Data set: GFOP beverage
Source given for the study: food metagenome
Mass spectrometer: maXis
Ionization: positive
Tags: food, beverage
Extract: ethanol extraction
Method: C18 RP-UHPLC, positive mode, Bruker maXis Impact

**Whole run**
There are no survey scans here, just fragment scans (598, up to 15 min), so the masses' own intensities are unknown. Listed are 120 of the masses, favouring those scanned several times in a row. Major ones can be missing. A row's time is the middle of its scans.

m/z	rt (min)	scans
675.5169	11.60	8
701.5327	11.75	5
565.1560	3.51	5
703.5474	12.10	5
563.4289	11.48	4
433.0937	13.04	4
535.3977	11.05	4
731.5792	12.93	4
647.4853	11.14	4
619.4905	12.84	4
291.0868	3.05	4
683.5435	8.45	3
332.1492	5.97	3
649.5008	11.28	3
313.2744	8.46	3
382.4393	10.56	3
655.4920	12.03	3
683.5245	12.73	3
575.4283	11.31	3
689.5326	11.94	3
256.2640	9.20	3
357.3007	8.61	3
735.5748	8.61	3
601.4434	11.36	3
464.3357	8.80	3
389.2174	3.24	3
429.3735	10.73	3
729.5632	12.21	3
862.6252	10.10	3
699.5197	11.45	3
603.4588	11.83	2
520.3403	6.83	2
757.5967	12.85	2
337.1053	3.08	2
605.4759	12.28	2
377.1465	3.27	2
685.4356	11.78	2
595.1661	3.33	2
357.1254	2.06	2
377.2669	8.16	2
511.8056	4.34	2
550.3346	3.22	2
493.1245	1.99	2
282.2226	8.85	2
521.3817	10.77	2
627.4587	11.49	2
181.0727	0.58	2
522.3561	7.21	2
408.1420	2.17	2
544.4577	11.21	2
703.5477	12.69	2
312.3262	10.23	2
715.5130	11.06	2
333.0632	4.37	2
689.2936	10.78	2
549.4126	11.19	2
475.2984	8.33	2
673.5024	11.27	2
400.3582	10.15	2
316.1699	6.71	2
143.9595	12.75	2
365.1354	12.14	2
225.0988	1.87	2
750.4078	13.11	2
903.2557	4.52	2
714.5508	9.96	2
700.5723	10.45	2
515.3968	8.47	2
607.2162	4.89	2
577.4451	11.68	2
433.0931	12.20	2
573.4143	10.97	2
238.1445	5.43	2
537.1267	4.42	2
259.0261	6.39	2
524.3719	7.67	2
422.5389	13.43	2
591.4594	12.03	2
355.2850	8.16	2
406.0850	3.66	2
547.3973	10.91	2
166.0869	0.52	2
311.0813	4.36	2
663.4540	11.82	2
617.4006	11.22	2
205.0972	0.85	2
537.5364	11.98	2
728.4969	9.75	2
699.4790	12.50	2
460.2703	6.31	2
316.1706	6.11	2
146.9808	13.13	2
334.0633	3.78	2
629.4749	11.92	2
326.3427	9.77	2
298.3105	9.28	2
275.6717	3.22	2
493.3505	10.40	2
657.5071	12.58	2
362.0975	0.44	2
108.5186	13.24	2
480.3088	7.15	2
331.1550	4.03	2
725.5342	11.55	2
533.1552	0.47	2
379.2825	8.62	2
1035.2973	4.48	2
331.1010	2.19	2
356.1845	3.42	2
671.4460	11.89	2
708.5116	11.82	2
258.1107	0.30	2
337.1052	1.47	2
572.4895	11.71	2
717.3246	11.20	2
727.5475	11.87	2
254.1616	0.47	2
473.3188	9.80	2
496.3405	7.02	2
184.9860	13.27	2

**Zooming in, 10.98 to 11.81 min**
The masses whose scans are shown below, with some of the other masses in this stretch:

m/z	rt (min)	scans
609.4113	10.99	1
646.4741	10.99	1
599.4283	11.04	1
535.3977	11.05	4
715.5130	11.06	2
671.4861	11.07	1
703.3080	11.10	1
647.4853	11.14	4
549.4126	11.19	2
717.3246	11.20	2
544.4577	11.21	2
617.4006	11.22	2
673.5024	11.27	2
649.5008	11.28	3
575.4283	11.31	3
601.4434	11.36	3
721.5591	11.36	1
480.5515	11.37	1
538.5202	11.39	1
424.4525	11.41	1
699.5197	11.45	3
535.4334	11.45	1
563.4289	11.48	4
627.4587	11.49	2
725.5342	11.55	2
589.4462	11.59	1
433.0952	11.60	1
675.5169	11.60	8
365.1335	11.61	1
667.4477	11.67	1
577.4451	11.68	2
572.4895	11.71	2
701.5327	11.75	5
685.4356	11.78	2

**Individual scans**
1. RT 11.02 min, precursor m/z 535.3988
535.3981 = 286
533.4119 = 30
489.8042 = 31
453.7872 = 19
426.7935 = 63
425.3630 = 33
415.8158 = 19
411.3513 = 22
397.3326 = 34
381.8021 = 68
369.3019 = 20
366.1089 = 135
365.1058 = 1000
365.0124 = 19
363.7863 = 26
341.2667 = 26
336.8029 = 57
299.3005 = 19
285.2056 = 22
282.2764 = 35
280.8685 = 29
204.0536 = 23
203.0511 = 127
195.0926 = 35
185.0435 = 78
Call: Composition C30H56NaO6+; not identified further. A better scan would help confirm this. Some main peaks are unassigned, so the spectrum may be mixed.

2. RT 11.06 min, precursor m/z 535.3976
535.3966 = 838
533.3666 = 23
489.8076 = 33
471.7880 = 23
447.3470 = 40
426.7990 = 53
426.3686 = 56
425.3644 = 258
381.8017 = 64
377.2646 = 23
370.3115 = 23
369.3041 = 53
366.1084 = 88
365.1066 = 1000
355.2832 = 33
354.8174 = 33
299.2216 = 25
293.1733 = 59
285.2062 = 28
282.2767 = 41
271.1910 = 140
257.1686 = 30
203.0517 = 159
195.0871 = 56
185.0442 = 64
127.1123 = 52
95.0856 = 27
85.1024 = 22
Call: Composition C30H56NaO6+; not identified further.

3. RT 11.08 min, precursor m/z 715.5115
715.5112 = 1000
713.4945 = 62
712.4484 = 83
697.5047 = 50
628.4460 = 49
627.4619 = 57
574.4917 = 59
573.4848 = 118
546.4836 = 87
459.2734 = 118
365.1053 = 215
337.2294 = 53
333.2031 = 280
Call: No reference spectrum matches. Formula: undetermined. Losses from the precursor: H2O to 697.5047, C2H8NO4P to 574.4917.

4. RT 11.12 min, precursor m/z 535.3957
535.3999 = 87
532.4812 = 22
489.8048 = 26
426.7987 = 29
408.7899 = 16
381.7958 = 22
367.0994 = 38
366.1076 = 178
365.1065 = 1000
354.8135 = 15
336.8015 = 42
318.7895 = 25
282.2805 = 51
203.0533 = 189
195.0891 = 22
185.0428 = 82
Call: Tentative composition C30H56NaO6+. A better scan would help confirm this. Some main peaks are unassigned, so the spectrum may be mixed.

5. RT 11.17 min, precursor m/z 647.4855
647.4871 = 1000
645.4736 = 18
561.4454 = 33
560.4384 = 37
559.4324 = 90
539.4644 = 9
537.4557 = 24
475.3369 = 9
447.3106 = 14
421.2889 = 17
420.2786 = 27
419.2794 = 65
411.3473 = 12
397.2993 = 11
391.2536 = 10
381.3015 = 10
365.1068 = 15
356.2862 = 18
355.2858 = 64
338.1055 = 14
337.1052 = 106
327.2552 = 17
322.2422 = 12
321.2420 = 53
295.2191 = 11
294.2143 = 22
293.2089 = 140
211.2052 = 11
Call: Tentative composition C37H68NaO7+.

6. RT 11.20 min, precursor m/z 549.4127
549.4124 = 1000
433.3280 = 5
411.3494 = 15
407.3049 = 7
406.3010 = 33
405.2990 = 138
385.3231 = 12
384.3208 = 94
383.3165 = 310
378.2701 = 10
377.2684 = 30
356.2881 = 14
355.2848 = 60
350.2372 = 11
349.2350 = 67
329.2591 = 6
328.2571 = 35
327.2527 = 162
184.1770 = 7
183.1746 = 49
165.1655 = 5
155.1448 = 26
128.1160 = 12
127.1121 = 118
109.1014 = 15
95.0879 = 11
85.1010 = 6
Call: C31H58NaO6+; most likely C31H58O6 as [M+Na]+. No structure assigned.
Assigned peaks: 109.1014: C8H13+ | 127.1121: C8H15O+ | 183.1746: C12H23O+ | 327.2527: C17H36NaO4+ | 349.2350: C19H34NaO4+ | 377.2684: C21H38NaO4+ | 405.2990: C23H42NaO4+ | 411.3494: C25H47O4+ | 549.4124: C31H58NaO6+ precursor

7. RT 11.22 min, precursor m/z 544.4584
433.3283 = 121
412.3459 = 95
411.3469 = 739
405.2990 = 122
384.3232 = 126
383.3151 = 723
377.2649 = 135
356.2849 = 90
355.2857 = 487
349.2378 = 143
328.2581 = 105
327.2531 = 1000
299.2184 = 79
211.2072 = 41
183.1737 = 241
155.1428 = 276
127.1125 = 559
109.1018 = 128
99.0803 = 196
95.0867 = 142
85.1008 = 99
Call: Appears at about the same time as scan 6, and together they fit one molecule, C31H58O6, as [M+Na]+ there and [M+NH4]+ here. So this ion is probably C31H62NO6+.
Assigned peaks: 85.1008: C6H13+ | 95.0867: C7H11+ | 99.0803: C6H11O+ | 109.1018: C8H13+ | 127.1125: C8H15O+ | 155.1428: C10H19O+ | 211.2072: C14H27O+ | 327.2531: C19H35O4+ | 355.2857: C21H39O4+ | 411.3469: C25H47O4+

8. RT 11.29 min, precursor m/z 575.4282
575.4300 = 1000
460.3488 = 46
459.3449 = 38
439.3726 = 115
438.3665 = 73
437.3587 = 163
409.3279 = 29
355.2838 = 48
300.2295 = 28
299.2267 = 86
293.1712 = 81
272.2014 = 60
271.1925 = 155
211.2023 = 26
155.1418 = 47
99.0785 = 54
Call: Composition C33H60NaO6+; not identified further. A better scan would help confirm this.

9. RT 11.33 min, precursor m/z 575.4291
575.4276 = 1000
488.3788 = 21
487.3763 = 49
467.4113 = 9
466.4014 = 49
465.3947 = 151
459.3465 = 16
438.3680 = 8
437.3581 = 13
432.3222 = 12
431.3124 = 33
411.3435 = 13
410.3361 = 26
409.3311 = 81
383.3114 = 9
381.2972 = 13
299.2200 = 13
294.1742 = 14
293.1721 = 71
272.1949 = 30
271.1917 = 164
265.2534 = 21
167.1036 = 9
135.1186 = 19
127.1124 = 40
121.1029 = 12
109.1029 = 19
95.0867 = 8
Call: C33H60NaO6+; most likely C33H60O6 as [M+Na]+. No structure assigned. Likely class: Glycerolipids.
Assigned peaks: 95.0867: C7H11+ | 127.1124: C8H15O+ | 265.2534: C18H33O+ | 271.1917: C15H27O4+ | 299.2200: C15H32NaO4+ | 409.3311: C23H46NaO4+ | 459.3465: C27H48NaO4+ | 487.3763: C29H52NaO4+ | 575.4276: C33H60NaO6+ precursor

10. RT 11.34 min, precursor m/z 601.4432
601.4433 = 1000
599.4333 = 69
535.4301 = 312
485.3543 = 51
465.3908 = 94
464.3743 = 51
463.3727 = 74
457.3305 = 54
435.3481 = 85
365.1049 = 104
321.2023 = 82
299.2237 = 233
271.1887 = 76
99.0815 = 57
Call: Tentative composition C35H62NaO6+. A better scan would help confirm this.

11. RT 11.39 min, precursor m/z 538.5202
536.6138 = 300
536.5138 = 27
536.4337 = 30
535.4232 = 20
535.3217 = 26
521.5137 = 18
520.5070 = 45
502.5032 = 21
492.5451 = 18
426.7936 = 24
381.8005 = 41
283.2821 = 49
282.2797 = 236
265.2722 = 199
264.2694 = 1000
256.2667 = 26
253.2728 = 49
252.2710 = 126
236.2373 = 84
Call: The fragments point to ceramide: Cer 18:1;O2/16:0, C34H67NO3, [M+H]+.
Assigned peaks: 236.2373: C16H30N+ | 264.2694: C18H34N+ | 282.2797: C18H36NO+

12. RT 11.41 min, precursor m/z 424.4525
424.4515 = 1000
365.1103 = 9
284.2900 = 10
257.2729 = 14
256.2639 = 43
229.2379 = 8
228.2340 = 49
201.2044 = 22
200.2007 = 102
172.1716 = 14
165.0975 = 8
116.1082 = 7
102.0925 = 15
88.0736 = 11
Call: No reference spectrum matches. Formula: undetermined. Small ions: 116.1082 C6H14NO+, 102.0925 C5H12NO+.

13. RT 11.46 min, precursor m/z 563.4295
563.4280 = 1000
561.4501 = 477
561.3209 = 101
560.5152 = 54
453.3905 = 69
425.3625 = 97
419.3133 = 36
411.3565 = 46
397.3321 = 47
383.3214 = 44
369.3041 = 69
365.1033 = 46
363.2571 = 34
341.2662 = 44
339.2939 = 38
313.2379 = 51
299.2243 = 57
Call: Composition C32H60NaO6+; not identified further. A better scan would help confirm this.

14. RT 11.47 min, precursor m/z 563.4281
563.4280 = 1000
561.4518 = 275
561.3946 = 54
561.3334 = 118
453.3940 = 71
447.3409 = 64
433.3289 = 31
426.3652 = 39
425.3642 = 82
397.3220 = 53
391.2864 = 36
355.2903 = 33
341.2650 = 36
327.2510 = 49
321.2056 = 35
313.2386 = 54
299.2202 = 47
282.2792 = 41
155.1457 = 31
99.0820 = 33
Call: Composition C32H60NaO6+; not identified further. A better scan would help confirm this.

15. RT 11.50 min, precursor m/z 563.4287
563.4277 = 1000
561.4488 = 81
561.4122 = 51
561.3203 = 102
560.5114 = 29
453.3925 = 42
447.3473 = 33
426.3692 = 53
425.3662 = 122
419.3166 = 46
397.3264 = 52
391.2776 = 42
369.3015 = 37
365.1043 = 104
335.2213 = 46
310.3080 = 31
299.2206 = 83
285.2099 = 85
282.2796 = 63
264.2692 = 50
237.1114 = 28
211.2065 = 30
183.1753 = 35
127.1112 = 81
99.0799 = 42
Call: Composition C32H60NaO6+; not identified further. A better scan would help confirm this.

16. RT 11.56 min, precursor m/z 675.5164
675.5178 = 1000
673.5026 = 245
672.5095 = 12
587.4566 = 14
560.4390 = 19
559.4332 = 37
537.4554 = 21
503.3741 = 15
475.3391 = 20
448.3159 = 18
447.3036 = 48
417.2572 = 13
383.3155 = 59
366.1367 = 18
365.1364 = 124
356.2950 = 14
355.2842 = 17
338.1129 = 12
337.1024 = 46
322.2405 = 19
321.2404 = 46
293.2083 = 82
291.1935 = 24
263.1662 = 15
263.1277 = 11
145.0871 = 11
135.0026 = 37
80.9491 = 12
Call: Tentative composition C39H72NaO7+. A better scan would help confirm this.

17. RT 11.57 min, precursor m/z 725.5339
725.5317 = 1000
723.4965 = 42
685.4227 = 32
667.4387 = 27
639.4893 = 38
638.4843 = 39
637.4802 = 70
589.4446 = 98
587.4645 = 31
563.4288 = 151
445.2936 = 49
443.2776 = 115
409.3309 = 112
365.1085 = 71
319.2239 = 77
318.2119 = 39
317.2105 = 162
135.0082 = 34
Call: Tentative composition C43H74NaO7+.
Assigned peaks: 317.2105: C18H30NaO3+ | 409.3309: C23H46NaO4+ | 443.2776: C25H40NaO5+ | 445.2936: C25H42NaO5+ | 563.4288: C32H60NaO6+ | 587.4645: C35H64NaO5+ | 589.4446: C34H62NaO6+ | 637.4802: C39H66NaO5+ | 725.5317: C43H74NaO7+ precursor

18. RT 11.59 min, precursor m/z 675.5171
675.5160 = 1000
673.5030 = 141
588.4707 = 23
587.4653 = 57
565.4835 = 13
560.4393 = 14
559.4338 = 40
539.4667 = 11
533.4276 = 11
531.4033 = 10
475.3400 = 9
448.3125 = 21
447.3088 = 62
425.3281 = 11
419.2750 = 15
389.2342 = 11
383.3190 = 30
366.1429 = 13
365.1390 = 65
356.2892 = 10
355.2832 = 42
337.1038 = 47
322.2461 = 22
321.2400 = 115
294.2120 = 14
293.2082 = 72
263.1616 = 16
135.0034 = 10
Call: Tentative composition C39H72NaO7+. A better scan would help confirm this.

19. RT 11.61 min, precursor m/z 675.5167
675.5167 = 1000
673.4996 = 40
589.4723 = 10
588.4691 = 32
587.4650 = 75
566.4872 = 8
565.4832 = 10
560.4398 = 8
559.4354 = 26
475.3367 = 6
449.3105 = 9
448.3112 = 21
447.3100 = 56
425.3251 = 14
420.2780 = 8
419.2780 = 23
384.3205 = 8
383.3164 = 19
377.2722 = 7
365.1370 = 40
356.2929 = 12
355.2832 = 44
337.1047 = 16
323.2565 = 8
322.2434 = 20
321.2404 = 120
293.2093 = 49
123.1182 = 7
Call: Tentative composition C39H72NaO7+.
Assigned peaks: 123.1182: C9H15+ | 293.2093: C16H30NaO3+ | 321.2404: C18H34NaO3+ | 323.2565: C18H36NaO3+ | 355.2832: C19H40NaO4+ | 419.2780: C23H40NaO5+ | 425.3251: C23H46NaO5+ | 447.3100: C25H44NaO5+ | 559.4354: C33H60NaO5+ | 587.4650: C35H64NaO5+ | 675.5167: C39H72NaO7+ precursor

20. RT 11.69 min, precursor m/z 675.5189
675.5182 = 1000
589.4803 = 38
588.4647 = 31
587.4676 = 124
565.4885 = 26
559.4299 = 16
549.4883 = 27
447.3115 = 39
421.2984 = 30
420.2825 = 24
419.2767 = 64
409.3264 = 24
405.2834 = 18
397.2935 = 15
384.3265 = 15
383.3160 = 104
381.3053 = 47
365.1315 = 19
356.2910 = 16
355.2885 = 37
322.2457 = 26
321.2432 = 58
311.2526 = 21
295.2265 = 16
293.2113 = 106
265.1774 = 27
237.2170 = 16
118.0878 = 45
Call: Tentative composition C39H72NaO7+.
Assigned peaks: 265.1774: C14H26NaO3+ | 295.2265: C16H32NaO3+ | 321.2432: C20H33O3+ | 397.2935: C21H42NaO5+ | 419.2767: C23H40NaO5+ | 421.2984: C25H41O5+ | 447.3115: C25H44NaO5+ | 589.4803: C35H66NaO5+ | 675.5182: C39H72NaO7+ precursor

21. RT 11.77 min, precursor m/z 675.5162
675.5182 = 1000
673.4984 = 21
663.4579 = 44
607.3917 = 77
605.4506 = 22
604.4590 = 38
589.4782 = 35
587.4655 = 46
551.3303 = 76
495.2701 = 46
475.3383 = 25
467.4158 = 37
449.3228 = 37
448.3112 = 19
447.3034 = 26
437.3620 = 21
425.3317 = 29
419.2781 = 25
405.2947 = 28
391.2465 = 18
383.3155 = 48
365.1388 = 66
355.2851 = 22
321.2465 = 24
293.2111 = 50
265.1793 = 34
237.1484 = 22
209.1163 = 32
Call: Tentative composition C39H72NaO7+. A better scan would help confirm this.

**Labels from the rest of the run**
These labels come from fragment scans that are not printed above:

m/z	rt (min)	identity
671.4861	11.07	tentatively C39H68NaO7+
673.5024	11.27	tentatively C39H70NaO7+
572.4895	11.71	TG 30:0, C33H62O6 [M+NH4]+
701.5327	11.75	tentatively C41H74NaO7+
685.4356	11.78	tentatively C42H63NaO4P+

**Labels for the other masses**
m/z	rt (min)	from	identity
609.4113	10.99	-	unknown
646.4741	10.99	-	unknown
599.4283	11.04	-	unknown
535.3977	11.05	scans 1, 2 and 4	probably C30H56NaO6+ (the spectrum may be mixed)
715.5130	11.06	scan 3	unknown
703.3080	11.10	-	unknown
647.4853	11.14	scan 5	tentatively C37H68NaO7+
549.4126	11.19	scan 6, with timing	probably [M+Na]+ of the molecule that gives 544.4577 (C31H58O6)
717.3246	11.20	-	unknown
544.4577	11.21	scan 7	probably C31H58O6 [M+NH4]+
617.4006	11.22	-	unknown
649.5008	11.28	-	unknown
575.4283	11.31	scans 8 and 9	probably C33H60O6 [M+Na]+
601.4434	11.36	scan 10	tentatively C35H62NaO6+
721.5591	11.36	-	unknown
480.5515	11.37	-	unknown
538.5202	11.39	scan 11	Cer 18:1;O2/16:0, C34H67NO3 [M+H]+
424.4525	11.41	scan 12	unknown
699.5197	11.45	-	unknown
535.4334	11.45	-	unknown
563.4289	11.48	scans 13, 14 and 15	probably C32H60NaO6+
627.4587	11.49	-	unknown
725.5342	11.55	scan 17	tentatively C43H74NaO7+
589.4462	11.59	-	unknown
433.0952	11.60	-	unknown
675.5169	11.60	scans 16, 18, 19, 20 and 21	tentatively C39H72NaO7+
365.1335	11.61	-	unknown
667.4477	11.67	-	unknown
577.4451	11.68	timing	probably [M+Na]+ of the molecule that gives 572.4895 (TG 30:0)

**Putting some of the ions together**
- At 11.21 min, 2 masses probably come from one molecule, C31H58O6: 544.4577 [M+NH4]+ and 549.4126 [M+Na]+.
- At 11.71 min, 2 masses probably come from one molecule, TG 30:0 (C33H62O6): 572.4895 [M+NH4]+ and 577.4451 [M+Na]+.